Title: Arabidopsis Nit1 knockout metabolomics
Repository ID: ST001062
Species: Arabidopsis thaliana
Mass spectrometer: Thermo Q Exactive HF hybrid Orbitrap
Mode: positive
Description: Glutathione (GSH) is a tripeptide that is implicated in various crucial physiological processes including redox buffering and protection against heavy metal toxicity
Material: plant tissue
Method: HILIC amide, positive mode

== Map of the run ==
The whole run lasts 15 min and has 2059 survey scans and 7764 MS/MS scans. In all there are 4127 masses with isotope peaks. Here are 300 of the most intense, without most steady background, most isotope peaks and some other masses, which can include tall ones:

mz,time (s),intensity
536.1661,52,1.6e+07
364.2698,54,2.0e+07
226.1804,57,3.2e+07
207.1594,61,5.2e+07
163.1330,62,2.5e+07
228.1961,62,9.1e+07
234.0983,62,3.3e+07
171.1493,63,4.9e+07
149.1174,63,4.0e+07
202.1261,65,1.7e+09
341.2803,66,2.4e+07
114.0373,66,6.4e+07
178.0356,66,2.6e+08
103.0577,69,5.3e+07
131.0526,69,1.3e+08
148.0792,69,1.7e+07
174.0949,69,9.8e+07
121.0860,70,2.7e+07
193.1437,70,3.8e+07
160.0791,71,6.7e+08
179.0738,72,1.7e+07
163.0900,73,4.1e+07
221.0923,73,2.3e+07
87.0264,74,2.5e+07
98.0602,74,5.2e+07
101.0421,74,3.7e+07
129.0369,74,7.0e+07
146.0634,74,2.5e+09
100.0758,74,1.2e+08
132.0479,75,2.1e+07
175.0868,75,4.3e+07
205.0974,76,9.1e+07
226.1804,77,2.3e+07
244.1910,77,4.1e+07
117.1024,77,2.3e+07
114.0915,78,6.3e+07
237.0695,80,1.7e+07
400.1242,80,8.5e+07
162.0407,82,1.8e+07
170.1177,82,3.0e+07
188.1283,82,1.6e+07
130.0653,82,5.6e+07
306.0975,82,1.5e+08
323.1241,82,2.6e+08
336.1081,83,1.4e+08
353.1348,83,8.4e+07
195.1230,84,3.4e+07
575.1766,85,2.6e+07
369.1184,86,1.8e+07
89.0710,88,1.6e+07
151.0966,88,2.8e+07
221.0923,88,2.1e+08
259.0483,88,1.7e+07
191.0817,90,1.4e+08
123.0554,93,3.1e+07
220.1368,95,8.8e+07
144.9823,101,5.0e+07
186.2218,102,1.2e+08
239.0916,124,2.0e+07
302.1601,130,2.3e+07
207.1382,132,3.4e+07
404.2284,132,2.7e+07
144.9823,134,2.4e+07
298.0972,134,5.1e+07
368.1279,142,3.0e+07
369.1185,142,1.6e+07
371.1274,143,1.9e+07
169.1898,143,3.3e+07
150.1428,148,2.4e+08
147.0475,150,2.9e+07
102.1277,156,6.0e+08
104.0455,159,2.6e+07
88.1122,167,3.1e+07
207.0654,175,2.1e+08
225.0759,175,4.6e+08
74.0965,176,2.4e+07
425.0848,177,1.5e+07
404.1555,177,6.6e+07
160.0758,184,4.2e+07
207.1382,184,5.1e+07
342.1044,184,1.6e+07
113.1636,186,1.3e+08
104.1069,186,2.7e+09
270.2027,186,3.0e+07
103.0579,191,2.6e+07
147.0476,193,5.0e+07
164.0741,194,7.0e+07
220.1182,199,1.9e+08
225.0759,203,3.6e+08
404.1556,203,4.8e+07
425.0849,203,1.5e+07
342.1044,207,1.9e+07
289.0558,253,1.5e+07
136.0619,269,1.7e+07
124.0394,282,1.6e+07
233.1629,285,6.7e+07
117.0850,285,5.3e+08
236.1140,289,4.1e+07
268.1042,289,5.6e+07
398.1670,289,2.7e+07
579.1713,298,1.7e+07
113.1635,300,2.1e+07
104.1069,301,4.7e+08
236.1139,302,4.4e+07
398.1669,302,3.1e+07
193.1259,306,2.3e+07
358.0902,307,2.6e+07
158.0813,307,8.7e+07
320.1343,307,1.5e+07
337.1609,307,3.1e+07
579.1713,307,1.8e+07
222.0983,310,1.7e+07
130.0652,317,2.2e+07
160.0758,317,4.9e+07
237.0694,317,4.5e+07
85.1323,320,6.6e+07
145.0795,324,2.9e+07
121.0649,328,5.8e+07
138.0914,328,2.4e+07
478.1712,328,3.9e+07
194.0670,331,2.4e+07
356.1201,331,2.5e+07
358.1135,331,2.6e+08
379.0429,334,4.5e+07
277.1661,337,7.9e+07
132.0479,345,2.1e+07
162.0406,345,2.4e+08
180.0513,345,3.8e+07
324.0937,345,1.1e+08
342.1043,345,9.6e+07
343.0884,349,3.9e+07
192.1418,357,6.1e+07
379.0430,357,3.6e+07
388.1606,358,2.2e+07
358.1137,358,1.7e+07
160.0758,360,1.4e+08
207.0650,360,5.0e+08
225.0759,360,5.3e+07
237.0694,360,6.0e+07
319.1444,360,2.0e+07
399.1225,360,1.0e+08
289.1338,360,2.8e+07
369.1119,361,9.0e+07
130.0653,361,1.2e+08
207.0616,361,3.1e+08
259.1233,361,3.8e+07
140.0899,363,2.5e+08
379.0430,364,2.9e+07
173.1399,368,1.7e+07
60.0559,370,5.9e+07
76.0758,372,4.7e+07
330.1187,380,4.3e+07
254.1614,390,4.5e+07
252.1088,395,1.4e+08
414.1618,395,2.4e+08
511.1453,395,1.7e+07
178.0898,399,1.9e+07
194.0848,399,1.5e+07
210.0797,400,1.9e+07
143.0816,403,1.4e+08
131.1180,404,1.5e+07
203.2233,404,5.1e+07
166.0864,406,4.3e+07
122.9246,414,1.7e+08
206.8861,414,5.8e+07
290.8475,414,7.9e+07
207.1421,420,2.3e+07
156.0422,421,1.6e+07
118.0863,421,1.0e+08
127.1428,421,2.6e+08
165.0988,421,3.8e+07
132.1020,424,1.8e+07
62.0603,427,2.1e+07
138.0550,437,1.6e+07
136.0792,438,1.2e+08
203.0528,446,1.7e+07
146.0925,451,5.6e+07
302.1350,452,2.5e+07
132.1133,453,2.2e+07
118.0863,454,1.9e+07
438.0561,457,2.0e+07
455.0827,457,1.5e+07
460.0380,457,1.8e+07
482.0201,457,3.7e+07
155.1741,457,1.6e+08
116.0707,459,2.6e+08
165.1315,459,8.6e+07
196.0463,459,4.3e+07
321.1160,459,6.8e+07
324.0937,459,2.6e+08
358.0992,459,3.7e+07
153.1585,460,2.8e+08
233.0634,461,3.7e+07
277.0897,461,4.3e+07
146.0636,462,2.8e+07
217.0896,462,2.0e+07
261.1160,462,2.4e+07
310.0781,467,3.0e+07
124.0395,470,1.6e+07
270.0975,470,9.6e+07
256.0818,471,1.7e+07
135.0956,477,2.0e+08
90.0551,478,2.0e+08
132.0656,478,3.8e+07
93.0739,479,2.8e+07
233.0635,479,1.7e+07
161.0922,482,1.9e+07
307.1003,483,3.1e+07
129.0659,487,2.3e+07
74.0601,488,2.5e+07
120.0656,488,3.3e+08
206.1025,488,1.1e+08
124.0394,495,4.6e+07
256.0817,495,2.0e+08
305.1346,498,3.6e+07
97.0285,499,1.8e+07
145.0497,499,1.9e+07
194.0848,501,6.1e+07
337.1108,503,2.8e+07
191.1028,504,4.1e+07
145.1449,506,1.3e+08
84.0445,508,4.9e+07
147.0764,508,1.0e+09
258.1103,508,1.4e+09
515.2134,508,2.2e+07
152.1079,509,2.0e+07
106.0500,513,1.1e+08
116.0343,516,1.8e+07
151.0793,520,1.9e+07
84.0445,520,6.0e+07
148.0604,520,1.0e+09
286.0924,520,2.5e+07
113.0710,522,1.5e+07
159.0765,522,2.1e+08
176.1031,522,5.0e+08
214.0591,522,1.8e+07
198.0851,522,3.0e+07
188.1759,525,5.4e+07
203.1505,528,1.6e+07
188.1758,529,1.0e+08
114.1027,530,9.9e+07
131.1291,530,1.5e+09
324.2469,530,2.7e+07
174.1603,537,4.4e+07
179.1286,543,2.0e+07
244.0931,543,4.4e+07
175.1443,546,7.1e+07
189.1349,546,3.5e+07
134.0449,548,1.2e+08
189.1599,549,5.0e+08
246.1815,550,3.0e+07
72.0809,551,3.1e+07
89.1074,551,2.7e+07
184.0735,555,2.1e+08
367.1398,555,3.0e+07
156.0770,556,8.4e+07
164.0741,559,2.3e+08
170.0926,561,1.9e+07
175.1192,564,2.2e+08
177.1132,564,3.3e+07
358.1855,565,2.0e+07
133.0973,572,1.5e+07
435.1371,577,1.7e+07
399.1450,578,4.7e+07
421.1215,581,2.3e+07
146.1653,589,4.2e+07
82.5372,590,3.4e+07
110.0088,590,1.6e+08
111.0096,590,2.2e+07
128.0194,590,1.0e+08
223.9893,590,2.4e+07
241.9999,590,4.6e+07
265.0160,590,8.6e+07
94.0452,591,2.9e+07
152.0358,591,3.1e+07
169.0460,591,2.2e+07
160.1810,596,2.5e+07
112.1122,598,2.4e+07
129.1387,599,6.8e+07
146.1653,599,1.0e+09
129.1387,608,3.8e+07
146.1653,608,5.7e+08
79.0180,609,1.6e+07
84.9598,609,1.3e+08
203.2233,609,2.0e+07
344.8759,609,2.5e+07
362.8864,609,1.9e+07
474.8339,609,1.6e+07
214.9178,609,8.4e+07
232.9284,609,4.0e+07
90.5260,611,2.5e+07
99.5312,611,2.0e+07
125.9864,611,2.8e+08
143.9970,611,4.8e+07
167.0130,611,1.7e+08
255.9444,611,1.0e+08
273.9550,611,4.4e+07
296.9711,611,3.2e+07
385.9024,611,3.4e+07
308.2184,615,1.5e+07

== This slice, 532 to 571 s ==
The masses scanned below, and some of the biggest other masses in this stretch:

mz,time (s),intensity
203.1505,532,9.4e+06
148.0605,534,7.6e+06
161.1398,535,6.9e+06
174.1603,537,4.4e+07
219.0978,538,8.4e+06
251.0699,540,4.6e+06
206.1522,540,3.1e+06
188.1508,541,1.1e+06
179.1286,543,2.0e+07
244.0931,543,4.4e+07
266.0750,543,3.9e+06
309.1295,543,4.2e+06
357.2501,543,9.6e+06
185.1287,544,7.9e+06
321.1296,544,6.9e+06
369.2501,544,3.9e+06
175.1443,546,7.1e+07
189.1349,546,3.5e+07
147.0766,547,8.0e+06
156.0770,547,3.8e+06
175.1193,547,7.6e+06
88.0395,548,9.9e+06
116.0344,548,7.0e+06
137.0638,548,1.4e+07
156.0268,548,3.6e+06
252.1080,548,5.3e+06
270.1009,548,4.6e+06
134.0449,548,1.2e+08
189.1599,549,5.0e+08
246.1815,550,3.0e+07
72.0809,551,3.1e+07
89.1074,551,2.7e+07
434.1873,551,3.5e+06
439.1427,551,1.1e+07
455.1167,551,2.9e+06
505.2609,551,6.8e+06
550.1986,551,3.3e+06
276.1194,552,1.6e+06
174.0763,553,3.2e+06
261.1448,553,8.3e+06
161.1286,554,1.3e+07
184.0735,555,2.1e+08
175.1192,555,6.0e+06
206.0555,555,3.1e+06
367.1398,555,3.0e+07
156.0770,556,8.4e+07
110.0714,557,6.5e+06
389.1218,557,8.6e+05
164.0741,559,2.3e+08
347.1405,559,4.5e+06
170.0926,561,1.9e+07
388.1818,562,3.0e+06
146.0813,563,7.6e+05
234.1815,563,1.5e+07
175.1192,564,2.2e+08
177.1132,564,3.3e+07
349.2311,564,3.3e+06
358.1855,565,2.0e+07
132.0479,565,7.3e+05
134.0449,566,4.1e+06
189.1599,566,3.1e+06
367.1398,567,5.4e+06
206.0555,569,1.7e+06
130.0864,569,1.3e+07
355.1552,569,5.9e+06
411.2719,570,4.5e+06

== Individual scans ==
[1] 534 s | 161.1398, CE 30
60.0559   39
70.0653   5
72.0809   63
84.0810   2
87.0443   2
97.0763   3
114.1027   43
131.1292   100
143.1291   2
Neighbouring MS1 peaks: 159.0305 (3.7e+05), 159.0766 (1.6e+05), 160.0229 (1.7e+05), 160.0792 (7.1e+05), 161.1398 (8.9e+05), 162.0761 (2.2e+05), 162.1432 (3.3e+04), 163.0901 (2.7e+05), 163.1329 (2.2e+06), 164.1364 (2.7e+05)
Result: Likely formula C6H16N4O ([M+H]+, ion C6H17N4O+). Class: Organonitrogen compounds.
Peak assignments:
- 70.0653: C4H8N+ (loss of C2H9N3O)
- 72.0809: C4H10N+ (loss of C2H7N3O)
- 114.1027: C5H12N3+ (loss of CH5NO)
- 131.1292: C5H15N4+ (loss of CH2O)
Structure candidates for C6H16N4O [M+H]+, most likely first:
- NC(N)=NCCCCNCO (in silico), p=0.15
- NCCCCN=C(N)NCO (in silico), p=0.05
- other, p=0.80

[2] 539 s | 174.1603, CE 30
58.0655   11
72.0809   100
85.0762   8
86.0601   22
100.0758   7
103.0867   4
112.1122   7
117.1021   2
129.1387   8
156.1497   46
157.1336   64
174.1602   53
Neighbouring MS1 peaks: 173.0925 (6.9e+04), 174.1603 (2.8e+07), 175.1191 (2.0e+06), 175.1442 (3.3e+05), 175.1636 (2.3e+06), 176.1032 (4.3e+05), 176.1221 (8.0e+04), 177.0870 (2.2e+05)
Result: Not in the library, but it fragments like 3-hydroxypropionyl spermidine (NCCCNCCCCNC(=O)CCO) offset by -44.0262 = -C2H4O. Likely C8H19N3O, observed as [M+H]+. The formula is firmer than the structure.
Peak assignments:
- 58.0655: C3H8N+
- 72.0809: C4H10N+
- 86.0601: C4H8NO+ (loss of C4H12N2)
- 100.0758: C5H10NO+ (loss of C3H10N2)
- 103.0867: C4H11N2O+ (loss of C4H9N)
- 112.1122: C7H14N+ (loss of CH6N2O)
- 117.1021: C5H13N2O+ (loss of C3H7N)
- 129.1387: C7H17N2+ (loss of CH3NO)
- 156.1497: C8H18N3+ (loss of H2O)
- 157.1336: C8H17N2O+ (loss of NH3)
- 174.1602: precursor

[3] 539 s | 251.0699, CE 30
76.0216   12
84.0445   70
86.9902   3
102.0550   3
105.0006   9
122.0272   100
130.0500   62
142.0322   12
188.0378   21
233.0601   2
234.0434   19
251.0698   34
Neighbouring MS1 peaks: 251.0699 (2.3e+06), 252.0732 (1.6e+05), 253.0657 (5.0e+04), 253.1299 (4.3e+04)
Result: [M+H]+, C8H14N2O5S, NC(CCC(=O)NC(CS)C(=O)O)C(=O)O, gamma-Glutamylcysteine [level 2].
Peak assignments:
- 76.0216: C2H6NS+
- 84.0445: C4H6NO+
- 86.9902: C3H3OS+
- 102.0550: C4H8NO2+
- 105.0006: C3H5O2S+
- 122.0272: C3H8NO2S+
- 130.0500: C5H8NO3+
- 142.0322: C6H8NOS+
- 188.0378: C7H10NO3S+ (loss of CH5NO2)
- 234.0434: C8H12NO5S+ (loss of NH3)
- 251.0698: precursor

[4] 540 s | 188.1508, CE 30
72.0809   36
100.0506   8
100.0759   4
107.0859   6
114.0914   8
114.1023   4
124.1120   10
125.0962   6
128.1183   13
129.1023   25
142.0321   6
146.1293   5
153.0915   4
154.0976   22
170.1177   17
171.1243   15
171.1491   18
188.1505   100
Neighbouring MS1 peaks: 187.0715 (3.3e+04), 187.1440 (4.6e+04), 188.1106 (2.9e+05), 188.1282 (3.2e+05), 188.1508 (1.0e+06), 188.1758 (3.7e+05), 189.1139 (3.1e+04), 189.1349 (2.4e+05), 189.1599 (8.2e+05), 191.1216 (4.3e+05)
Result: Likely formula C7H17N5O ([M+H]+, ion C7H18N5O+). Class: Carboxylic acids and derivatives.
Peak assignments:
- 72.0809: C4H10N+
- 100.0506: C3H6N3O+ (loss of C4H12N2)
- 100.0759: C5H10NO+ (loss of C2H8N4)
- 114.1023: C5H12N3+ (loss of C2H6N2O)
- 128.1183: C6H14N3+ (loss of CH4N2O)
- 129.1023: C6H13N2O+ (loss of CH5N3)
- 146.1293: C6H16N3O+ (loss of CH2N2)
- 171.1243: C7H15N4O+ (loss of NH3)
- 188.1505: precursor
Structure candidates for C7H17N5O [M+H]+, most likely first:
- N=C(N)NCCCCNC(=O)CN (in silico), p=0.07
- N=C(N)NCC(=O)NCCCCN (in silico), p=0.05
- other, p=0.88

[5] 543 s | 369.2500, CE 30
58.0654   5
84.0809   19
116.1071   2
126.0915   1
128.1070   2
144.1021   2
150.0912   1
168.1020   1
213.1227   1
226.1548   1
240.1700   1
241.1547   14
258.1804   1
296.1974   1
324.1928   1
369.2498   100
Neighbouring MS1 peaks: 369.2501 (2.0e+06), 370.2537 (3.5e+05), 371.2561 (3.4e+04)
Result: Best ion formula, uncertain: C18H33N4O4+.
Peak assignments:
- 58.0654: C3H8N+
- 84.0809: C5H10N+
- 116.1071: C6H14NO+
- 126.0915: C7H12NO+
- 128.1070: C7H14NO+
- 144.1021: C7H14NO2+
- 241.1547: C12H21N2O3+
- 296.1974: C15H26N3O3+ (loss of C3H7NO)
- 324.1928: C16H26N3O4+ (loss of C2H7N)
- 369.2498: precursor

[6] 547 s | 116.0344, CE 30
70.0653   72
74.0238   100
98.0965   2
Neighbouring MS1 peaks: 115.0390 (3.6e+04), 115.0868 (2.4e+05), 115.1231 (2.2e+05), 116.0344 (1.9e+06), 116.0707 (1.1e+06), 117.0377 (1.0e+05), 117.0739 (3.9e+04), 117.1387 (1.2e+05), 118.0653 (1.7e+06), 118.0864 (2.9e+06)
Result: Ion formula C4H6NO3+; adduct and structure open.
Peak assignments:
- 74.0238: C2H4NO2+ (loss of C2H2O)
Structure candidates for C4H5NO3 [M+H]+, most likely first:
- 3-aminooxolane-2,5-dione, NC1CC(=O)OC1=O, p=0.22
- 4-oxoazetidine-2-carboxylic acid, O=C1CC(C(=O)O)N1, p=0.05
- other, p=0.73

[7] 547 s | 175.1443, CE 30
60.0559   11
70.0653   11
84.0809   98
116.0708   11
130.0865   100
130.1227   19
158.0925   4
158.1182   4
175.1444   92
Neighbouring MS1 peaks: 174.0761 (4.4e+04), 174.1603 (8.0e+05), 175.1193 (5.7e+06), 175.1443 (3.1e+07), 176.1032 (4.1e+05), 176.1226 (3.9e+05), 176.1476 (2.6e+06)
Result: Likely formula C8H18N2O2 ([M+H]+, ion C8H19N2O2+).
Peak assignments:
- 70.0653: C4H8N+
- 84.0809: C5H10N+ (loss of C3H9NO2)
- 116.0708: C5H10NO2+ (loss of C3H9N)
- 130.0865: C6H12NO2+ (loss of C2H7N)
- 130.1227: C7H16NO+ (loss of CH3NO)
- 175.1444: precursor
Structure candidates for C8H18N2O2 [M+H]+, most likely first:
- N6,N6-Dimethyllysine, CN(C)CCCCC(N)C(=O)O, p=0.38
- 2-amino-6-(ethylamino)hexanoic acid, CCNCCCCC(N)C(=O)O, p=0.05
- other, p=0.57

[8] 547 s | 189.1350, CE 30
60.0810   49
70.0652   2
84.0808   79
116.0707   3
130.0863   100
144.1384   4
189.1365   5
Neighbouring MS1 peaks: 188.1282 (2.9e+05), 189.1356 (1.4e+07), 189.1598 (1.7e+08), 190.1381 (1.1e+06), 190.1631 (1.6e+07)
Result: Ion formula C7H17N4O2+; adduct and structure open. Class: Carboxylic acids and derivatives.
Peak assignments:
- 60.0810: C3H10N+
- 84.0808: C5H10N+
- 130.0863: C6H12NO2+ (loss of CH5N3)
- 189.1365: precursor

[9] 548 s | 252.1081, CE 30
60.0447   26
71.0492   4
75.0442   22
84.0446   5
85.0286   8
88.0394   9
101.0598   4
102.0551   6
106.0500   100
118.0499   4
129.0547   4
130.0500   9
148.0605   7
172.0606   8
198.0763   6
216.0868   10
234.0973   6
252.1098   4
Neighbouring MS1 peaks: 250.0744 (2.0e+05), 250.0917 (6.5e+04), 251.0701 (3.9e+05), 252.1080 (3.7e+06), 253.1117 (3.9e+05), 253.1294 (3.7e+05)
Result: Likely formula C9H17NO7 ([M+H]+, ion C9H18NO7+).
Peak assignments:
- 60.0447: C2H6NO+
- 75.0442: C3H7O2+
- 84.0446: C4H6NO+
- 85.0286: C4H5O2+
- 88.0394: C3H6NO2+
- 102.0551: C4H8NO2+
- 106.0500: C3H8NO3+
- 129.0547: C6H9O3+
- 130.0500: C5H8NO3+
- 148.0605: C5H10NO4+
- 172.0606: C7H10NO4+
- 198.0763: C9H12NO4+ (loss of 3 H2O)
- 216.0868: C9H14NO5+ (loss of 2 H2O)
- 234.0973: C9H16NO6+ (loss of H2O)
- 252.1098: precursor
Structure candidates for C9H17NO7 [M+H]+, most likely first:
- CC1OC(NC(CO)C(=O)O)C(O)C(O)C1O, p=0.38
- CC1OC(OCC(N)C(=O)O)C(O)C(O)C1O, p=0.13
- other, p=0.49

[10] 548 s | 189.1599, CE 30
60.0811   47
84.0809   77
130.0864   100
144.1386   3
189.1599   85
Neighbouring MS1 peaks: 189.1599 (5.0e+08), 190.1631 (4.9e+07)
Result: Ion formula C9H21N2O2+; adduct and structure open. Class: Carboxylic acids and derivatives.
Peak assignments:
- 60.0811: C3H10N+
- 84.0809: C5H10N+
- 130.0864: C6H12NO2+ (loss of C3H9N)
- 189.1599: precursor

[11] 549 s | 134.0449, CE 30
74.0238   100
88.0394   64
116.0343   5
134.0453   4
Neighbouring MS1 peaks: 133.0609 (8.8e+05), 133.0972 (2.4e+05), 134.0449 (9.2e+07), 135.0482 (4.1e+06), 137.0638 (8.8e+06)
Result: C4H7NO4, seen as [M+H]+; assigned to Aspartic acid, NC(CC(=O)O)C(=O)O. Class: Carboxylic acids and derivatives.
Peak assignments:
- 74.0238: C2H4NO2+ (loss of C2H4O2)
- 88.0394: C3H6NO2+ (loss of CH2O2)
- 116.0343: C4H6NO3+ (loss of H2O)
- 134.0453: precursor
Structure candidates for C4H7NO4 [M+H]+, most likely first:
- Aspartic acid, NC(CC(=O)O)C(=O)O, p=0.97
- other, p=0.03

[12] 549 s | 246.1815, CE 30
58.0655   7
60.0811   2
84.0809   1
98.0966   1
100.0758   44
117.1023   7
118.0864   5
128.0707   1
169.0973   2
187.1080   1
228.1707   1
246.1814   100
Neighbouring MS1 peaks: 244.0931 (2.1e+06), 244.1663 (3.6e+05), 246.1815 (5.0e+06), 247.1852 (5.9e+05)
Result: Likely formula C11H24N3O3 ([M]+, ion C11H24N3O3+). Class: Carboxylic acids and derivatives.
Peak assignments:
- 58.0655: C3H8N+
- 60.0811: C3H10N+
- 100.0758: C5H10NO+
- 117.1023: C5H13N2O+
- 118.0864: C5H12NO2+
- 246.1814: precursor
Structure candidates for C11H24N3O3 [M]+, most likely first:
- C[N+](C)(C)CC(=O)NCCCCC(N)C(=O)O, p=0.22
- C[N+](C)(C)CC(=O)NC(CCCCN)C(=O)O (in silico), p=0.12
- other, p=0.66

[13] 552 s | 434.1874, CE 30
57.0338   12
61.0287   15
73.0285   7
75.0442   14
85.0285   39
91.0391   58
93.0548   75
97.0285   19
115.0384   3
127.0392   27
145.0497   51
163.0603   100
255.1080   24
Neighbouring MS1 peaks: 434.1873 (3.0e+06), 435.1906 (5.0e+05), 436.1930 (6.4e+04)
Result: Likely formula C15H28O13 ([M+NH4]+, ion C15H32NO13+). Class: Glycerolipids.
Peak assignments:
- 57.0338: C3H5O+
- 61.0287: C2H5O2+
- 73.0285: C3H5O2+
- 75.0442: C3H7O2+
- 85.0285: C4H5O2+
- 91.0391: C3H7O3+
- 93.0548: C3H9O3+
- 97.0285: C5H5O2+
- 127.0392: C6H7O3+
- 145.0497: C6H9O4+
- 163.0603: C6H11O5+
- 255.1080: C9H19O8+
Structure candidates for C15H28O13 [M+NH4]+, most likely first:
- OCC(O)COC1OC(COC2OC(CO)C(O)C(O)C2O)C(O)C(O)C1O, p=0.09
- OCC1OC(OCC(O)COC2OC(CO)C(O)C(O)C2O)C(O)C(O)C1O, p=0.05
- 2-(D-glucopyranosyloxy)-3-hydroxypropyl D-galactopyranoside, OCC(COC1OC(CO)C(O)C(O)C1O)OC1OC(CO)C(O)C(O)C1O, p=0.04
- other, p=0.82

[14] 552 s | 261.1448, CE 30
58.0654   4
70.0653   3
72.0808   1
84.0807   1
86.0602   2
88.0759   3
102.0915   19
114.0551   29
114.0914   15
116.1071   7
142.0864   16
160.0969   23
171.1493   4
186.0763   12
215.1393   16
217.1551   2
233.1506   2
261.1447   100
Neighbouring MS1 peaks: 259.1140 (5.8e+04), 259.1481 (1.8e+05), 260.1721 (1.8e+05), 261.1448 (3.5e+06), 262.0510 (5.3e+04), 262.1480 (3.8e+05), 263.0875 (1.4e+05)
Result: Likely formula C11H20N2O5 ([M+H]+, ion C11H21N2O5+). Class: Carboxylic acids and derivatives.
Peak assignments:
- 58.0654: C3H8N+
- 70.0653: C4H8N+
- 72.0808: C4H10N+
- 86.0602: C4H8NO+
- 88.0759: C4H10NO+
- 102.0915: C5H12NO+
- 114.0551: C5H8NO2+
- 114.0914: C6H12NO+
- 116.1071: C6H14NO+
- 142.0864: C7H12NO2+
- 160.0969: C7H14NO3+
- 171.1493: C9H19N2O+ (loss of C2H2O4)
- 186.0763: C8H12NO4+ (loss of C3H9NO)
- 215.1393: C10H19N2O3+ (loss of CH2O2)
- 217.1551: C10H21N2O3+ (loss of CO2)
- 233.1506: C10H21N2O4+ (loss of CO)
- 261.1447: precursor
Structure candidates for C11H20N2O5 [M+H]+, most likely first:
- O=C(O)C(CCN1CCC1C(=O)O)NCCCO (in silico), p=0.16
- other, p=0.84

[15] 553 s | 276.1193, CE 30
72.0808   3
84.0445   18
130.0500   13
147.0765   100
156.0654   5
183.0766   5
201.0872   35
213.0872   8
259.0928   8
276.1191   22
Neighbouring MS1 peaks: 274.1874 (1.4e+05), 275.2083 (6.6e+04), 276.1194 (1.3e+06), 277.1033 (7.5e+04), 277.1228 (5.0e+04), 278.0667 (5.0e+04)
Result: Ion formula C10H18N3O6+; adduct and structure open.
Peak assignments:
- 84.0445: C4H6NO+
- 130.0500: C5H8NO3+
- 147.0765: C5H11N2O3+
- 156.0654: C7H10NO3+
- 183.0766: C8H11N2O3+ (loss of C2H7NO3)
- 201.0872: C8H13N2O4+ (loss of C2H5NO2)
- 213.0872: C9H13N2O4+ (loss of CH5NO2)
- 259.0928: C10H15N2O6+ (loss of NH3)
- 276.1191: precursor

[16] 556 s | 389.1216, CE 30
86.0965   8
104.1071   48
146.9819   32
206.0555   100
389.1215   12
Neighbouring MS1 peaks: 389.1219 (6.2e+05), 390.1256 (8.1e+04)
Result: Likely Phosphocholine, C[N+](C)(C)CCOP(=O)([O-])O (C5H14NO4P, [2M+Na]+). Another ion of the same compound would help confirm this.
Peak assignments:
- 86.0965: C5H12N+
- 104.1071: C5H14NO+ choline
- 206.0555: C5H14NNaO4P+
- 389.1215: precursor

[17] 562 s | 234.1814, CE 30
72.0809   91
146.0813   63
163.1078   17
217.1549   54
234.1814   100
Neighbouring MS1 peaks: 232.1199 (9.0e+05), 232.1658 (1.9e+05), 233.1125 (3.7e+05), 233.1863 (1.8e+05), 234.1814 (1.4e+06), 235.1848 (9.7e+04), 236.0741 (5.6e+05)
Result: Likely formula C10H23N3O3 ([M+H]+, ion C10H24N3O3+).
Peak assignments:
- 72.0809: C4H10N+
- 146.0813: C6H12NO3+ (loss of C4H12N2)
- 163.1078: C6H15N2O3+ (loss of C4H9N)
- 217.1549: C10H21N2O3+ (loss of NH3)
- 234.1814: precursor
Structure candidates for C10H23N3O3 [M+H]+, most likely first:
- NCCCCNCCCNC(=O)C(O)CO (in silico), p=0.17
- NCCCNCCCCNC(=O)C(O)CO (in silico), p=0.05
- other, p=0.78

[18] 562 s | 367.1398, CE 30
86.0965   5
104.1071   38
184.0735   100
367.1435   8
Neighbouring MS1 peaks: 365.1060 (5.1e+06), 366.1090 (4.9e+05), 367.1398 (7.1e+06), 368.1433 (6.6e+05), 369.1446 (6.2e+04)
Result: Elutes with scan 16, and the two masses fit one molecule, C5H14NO4P, as [2M+Na]+ there and [2M+H]+ here. So this ion is probably C10H29N2O8P2+.
Peak assignments:
- 86.0965: C5H12N+
- 104.1071: C5H14NO+
- 184.0735: C5H15NO4P+
- 367.1435: precursor

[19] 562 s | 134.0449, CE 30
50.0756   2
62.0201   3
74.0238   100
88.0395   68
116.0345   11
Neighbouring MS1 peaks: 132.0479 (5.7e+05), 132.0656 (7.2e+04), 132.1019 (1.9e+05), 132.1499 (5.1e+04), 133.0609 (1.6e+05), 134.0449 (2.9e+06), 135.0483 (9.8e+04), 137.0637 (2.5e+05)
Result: Ion formula C4H8NO4+; adduct and structure open. Class: Carboxylic acids and derivatives.
Peak assignments:
- 74.0238: C2H4NO2+ (loss of C2H4O2)
- 88.0395: C3H6NO2+ (loss of CH2O2)
- 116.0345: C4H6NO3+ (loss of H2O)

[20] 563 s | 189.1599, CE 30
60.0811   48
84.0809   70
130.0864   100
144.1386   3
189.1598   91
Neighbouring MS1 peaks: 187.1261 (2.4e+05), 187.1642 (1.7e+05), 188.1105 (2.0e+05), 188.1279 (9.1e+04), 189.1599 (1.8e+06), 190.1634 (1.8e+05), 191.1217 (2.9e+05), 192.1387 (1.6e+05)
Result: Ion formula C9H21N2O2+; adduct and structure open. Class: Carboxylic acids and derivatives.
Peak assignments:
- 60.0811: C3H10N+
- 84.0809: C5H10N+
- 130.0864: C6H12NO2+ (loss of C3H9N)
- 189.1598: precursor

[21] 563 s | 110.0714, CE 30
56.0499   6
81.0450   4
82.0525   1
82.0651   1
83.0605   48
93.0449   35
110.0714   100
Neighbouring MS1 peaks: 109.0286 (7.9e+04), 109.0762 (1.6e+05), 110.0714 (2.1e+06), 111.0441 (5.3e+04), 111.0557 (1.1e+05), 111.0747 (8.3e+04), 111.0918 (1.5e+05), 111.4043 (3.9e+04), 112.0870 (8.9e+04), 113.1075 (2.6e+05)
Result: Ion formula C5H8N3+; adduct and structure open. Possibly formed in the source.
Peak assignments:
- 56.0499: C3H6N+ (loss of C2H2N2)
- 81.0450: C4H5N2+ (loss of CH3N)
- 83.0605: C4H7N2+ (loss of HCN)
- 93.0449: C5H5N2+ (loss of NH3)
- 110.0714: precursor

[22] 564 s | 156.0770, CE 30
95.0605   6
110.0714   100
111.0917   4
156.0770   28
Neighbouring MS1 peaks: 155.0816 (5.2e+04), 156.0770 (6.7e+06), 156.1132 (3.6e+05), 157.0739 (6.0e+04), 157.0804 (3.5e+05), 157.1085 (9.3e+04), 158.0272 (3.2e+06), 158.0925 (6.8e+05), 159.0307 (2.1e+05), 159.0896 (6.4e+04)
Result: C6H9N3O2, seen as [M+H]+; assigned to histidine, NC(Cc1c[nH]cn1)C(=O)O.
Peak assignments:
- 95.0605: C5H7N2+ (loss of CH3NO2)
- 110.0714: C5H8N3+ histidine immonium
- 156.0770: precursor
Structure candidates for C6H9N3O2 [M+H]+, most likely first:
- histidine, NC(Cc1c[nH]cn1)C(=O)O, p=0.95
- other, p=0.05

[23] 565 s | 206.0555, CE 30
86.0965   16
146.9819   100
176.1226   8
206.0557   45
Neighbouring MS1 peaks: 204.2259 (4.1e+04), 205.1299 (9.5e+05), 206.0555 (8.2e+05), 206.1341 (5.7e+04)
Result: Likely Phosphocholine, C[N+](C)(C)CCOP(=O)([O-])O (C5H14NO4P, [M+Na]+). Class: Organic phosphoric acids and derivatives.
Peak assignments:
- 86.0965: C5H12N+
- 146.9819: C2H5NaO4P+ (loss of C3H9N)
- 206.0557: precursor
Structure candidates for C5H14NO4P [M+Na]+, most likely first:
- Phosphocholine, C[N+](C)(C)CCOP(=O)([O-])O, p=0.89
- other, p=0.11

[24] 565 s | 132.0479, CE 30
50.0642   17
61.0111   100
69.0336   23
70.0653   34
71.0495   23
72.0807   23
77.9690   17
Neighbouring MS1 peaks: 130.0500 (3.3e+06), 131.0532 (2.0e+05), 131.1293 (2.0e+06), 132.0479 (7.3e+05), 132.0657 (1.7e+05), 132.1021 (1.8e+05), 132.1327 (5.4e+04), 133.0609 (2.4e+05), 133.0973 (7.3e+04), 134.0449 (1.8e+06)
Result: Likely formula C5H9NOS ([M+H]+, ion C5H10NOS+).
Peak assignments:
- 61.0111: C2H5S+ (loss of C3H5NO)
- 69.0336: C4H5O+ (loss of CH5NS)
- 70.0653: C4H8N+ (loss of CH2OS)
- 71.0495: C4H7O+ (loss of CH3NS)
- 72.0807: C4H10N+ (loss of COS)

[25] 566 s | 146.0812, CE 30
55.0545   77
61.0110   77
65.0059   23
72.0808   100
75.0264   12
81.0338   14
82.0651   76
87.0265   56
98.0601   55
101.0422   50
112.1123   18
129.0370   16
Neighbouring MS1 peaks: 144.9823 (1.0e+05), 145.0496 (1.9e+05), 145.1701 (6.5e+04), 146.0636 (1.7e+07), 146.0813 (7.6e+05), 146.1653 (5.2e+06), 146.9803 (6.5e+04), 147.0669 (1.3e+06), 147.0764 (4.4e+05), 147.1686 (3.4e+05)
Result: Ion formula C6H12NO3+; adduct and structure open. Possibly formed in the source.
Peak assignments:
- 55.0545: C4H7+ (loss of C2H5NO3)
- 72.0808: C4H10N+ (loss of C2H2O3)
- 81.0338: C5H5O+
- 82.0651: C5H8N+ (loss of CH2O2 + H2O)
- 98.0601: C5H8NO+ (loss of CH4O2)

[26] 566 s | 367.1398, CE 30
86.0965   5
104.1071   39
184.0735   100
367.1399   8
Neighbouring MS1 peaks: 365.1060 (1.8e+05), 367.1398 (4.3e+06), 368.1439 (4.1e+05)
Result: Elutes with scan 23, and the two masses fit one molecule, C5H14NO4P, as [M+Na]+ there and [2M+H]+ here. That would make the ion C10H29N2O8P2+.
Peak assignments:
- 86.0965: C5H12N+
- 104.1071: C5H14NO+
- 184.0735: C5H15NO4P+
- 367.1399: precursor

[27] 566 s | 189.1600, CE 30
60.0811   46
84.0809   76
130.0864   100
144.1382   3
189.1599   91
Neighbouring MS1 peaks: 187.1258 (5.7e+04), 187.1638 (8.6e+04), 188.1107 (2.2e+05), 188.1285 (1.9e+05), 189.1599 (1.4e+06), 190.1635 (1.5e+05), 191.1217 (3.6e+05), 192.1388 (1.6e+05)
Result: Ion formula C9H21N2O2+; adduct and structure open.
Peak assignments:
- 60.0811: C3H10N+
- 84.0809: C5H10N+
- 130.0864: C6H12NO2+ (loss of C3H9N)
- 189.1599: precursor

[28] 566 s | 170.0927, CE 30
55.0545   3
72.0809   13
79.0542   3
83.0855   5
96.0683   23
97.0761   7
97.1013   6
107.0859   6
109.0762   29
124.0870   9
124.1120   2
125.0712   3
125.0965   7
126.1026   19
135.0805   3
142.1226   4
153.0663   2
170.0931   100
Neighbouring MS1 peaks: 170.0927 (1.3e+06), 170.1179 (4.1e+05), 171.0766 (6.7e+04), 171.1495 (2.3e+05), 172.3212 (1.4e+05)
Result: C7H11N3O2, [M+H]+: 3-methylhistidine or an isomer (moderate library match). C(=O)(O)C(N)Cc1cncn1C Could also be 1-Methyl-L-histidine (Cn1cnc(CC(N)C(=O)O)c1). Class: Carboxylic acids and derivatives.
Peak assignments:
- 97.0761: C5H9N2+ (loss of C2H3NO2)
- 109.0762: C6H9N2+ (loss of CH3NO2)
- 124.0870: C6H10N3+ (loss of CH2O2)
- 125.0712: C6H9N2O+ (loss of CH3NO)
- 126.1026: C6H12N3+ (loss of CO2)
- 153.0663: C7H9N2O2+ (loss of NH3)
- 170.0931: precursor

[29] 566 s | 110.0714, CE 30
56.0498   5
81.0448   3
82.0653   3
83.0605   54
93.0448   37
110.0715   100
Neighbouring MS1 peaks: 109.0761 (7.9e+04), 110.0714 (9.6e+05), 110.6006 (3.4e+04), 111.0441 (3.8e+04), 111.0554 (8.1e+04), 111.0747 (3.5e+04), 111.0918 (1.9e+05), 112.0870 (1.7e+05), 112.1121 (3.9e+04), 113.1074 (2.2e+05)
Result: Elutes with scan 22, which has this ion among its fragments, so it may be a piece formed before the scan. From this scan alone: Ion formula C5H8N3+; adduct and structure open. Possibly formed in the source.
Peak assignments:
- 56.0498: C3H6N+ (loss of C2H2N2)
- 81.0448: C4H5N2+ (loss of CH3N)
- 83.0605: C4H7N2+ (loss of HCN)
- 93.0448: C5H5N2+ (loss of NH3)
- 110.0715: precursor

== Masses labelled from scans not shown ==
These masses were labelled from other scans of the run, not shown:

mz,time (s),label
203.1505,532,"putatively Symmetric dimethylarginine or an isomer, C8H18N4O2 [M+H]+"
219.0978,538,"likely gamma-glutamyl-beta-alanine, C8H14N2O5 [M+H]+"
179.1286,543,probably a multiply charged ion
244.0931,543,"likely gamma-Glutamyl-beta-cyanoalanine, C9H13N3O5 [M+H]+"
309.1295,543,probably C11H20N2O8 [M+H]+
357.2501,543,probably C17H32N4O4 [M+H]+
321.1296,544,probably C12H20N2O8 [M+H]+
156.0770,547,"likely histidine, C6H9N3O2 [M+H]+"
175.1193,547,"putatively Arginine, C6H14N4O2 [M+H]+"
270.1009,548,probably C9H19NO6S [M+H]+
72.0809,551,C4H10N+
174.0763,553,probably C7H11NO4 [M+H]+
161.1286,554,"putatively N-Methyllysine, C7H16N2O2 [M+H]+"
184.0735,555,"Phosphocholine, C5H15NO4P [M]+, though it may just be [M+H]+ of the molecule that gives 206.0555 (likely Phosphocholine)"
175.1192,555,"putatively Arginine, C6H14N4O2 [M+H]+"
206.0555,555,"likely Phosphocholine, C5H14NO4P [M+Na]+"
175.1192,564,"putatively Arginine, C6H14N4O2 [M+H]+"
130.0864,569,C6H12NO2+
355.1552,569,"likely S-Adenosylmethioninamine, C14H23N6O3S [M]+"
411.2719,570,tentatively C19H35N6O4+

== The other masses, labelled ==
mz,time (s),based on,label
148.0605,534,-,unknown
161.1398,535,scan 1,probably C6H16N4O [M+H]+
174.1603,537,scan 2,probably C8H19N3O [M+H]+
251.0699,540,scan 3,"putatively gamma-Glutamylcysteine, C8H14N2O5S [M+H]+"
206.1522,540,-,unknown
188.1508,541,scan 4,probably C7H17N5O [M+H]+
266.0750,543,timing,probably [M+Na]+ of the molecule that gives 244.0931 (likely gamma-Glutamyl-beta-cyanoalanine)
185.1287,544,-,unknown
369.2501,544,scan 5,tentatively C18H33N4O4+
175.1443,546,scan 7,probably C8H18N2O2 [M+H]+
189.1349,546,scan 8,C7H17N4O2+
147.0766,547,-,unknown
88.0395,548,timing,probably an in-source fragment of the molecule that gives 134.0449 (Aspartic acid)
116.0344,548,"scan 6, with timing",probably [M+H-H2O]+ of the molecule that gives 134.0449 (Aspartic acid)
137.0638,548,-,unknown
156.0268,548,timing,probably [M+Na]+ of the molecule that gives 134.0449 (Aspartic acid)
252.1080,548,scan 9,probably C9H17NO7 [M+H]+
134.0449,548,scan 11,"Aspartic acid, C4H7NO4 [M+H]+"
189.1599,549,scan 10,C9H21N2O2+
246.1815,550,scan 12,probably C11H24N3O3 [M]+
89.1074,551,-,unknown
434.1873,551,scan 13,probably C15H28O13 [M+NH4]+
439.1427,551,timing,probably [M+Na]+ of the molecule that gives 434.1873 (C15H28O13)
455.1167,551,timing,probably [M+K]+ of the molecule that gives 434.1873 (C15H28O13)
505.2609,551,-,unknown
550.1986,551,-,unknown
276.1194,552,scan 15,C10H18N3O6+
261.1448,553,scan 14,probably C11H20N2O5 [M+H]+
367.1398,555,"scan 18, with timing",probably [2M+H]+ of the molecule that gives 206.0555 (likely Phosphocholine)
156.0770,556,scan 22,"histidine, C6H9N3O2 [M+H]+"
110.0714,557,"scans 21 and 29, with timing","C5H8N3+, probably an in-source fragment of the molecule that gives 156.0770 (histidine)"
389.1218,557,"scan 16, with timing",probably [2M+Na]+ of the molecule that gives 206.0555 (likely Phosphocholine)
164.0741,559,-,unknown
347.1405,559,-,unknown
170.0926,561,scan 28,"tentatively 3-methylhistidine or an isomer, C7H11N3O2 [M+H]+"
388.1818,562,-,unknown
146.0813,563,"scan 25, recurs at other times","C6H12NO3+ (perhaps background, or a peak's tail)"
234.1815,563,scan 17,probably C10H23N3O3 [M+H]+
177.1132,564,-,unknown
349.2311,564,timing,probably [2M+H]+ of the molecule that gives 175.1192 (putatively Arginine)
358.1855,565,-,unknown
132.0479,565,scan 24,probably C5H9NOS [M+H]+
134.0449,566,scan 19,C4H8NO4+
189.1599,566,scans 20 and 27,C9H21N2O2+
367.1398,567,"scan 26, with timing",probably [2M+H]+ of the molecule that gives 206.0555 (likely Phosphocholine)
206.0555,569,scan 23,"likely Phosphocholine, C5H14NO4P [M+Na]+"

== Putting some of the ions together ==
- At 543 s, 2 masses probably come from one molecule, likely gamma-Glutamyl-beta-cyanoalanine (C9H13N3O5): 244.0931 [M+H]+ and 266.0750 [M+Na]+.
- At 548 s, 4 masses probably come from one molecule, Aspartic acid (C4H7NO4): 134.0449 [M+H]+, 156.0268 [M+Na]+, 116.0344 [M+H-H2O]+ and 88.0395 fragment.
- At 551 s, 3 masses probably come from one molecule, C15H28O13: 434.1873 [M+NH4]+, 439.1427 [M+Na]+ and 455.1167 [M+K]+.
- At 555 s, 3 masses probably come from one molecule, likely Phosphocholine (C5H14NO4P): 206.0555 [M+Na]+, 367.1398 [2M+H]+ and 389.1218 [2M+Na]+.
- At 556 s, 2 masses probably come from one molecule, histidine (C6H9N3O2): 156.0770 [M+H]+ and 110.0714 fragment.
- At 564 s, 2 masses probably come from one molecule, putatively Arginine (C6H14N4O2): 175.1192 [M+H]+ and 349.2311 [2M+H]+.
- At 569 s, 2 masses probably come from one molecule, likely Phosphocholine (C5H14NO4P): 206.0555 [M+Na]+ and 367.1398 [2M+H]+.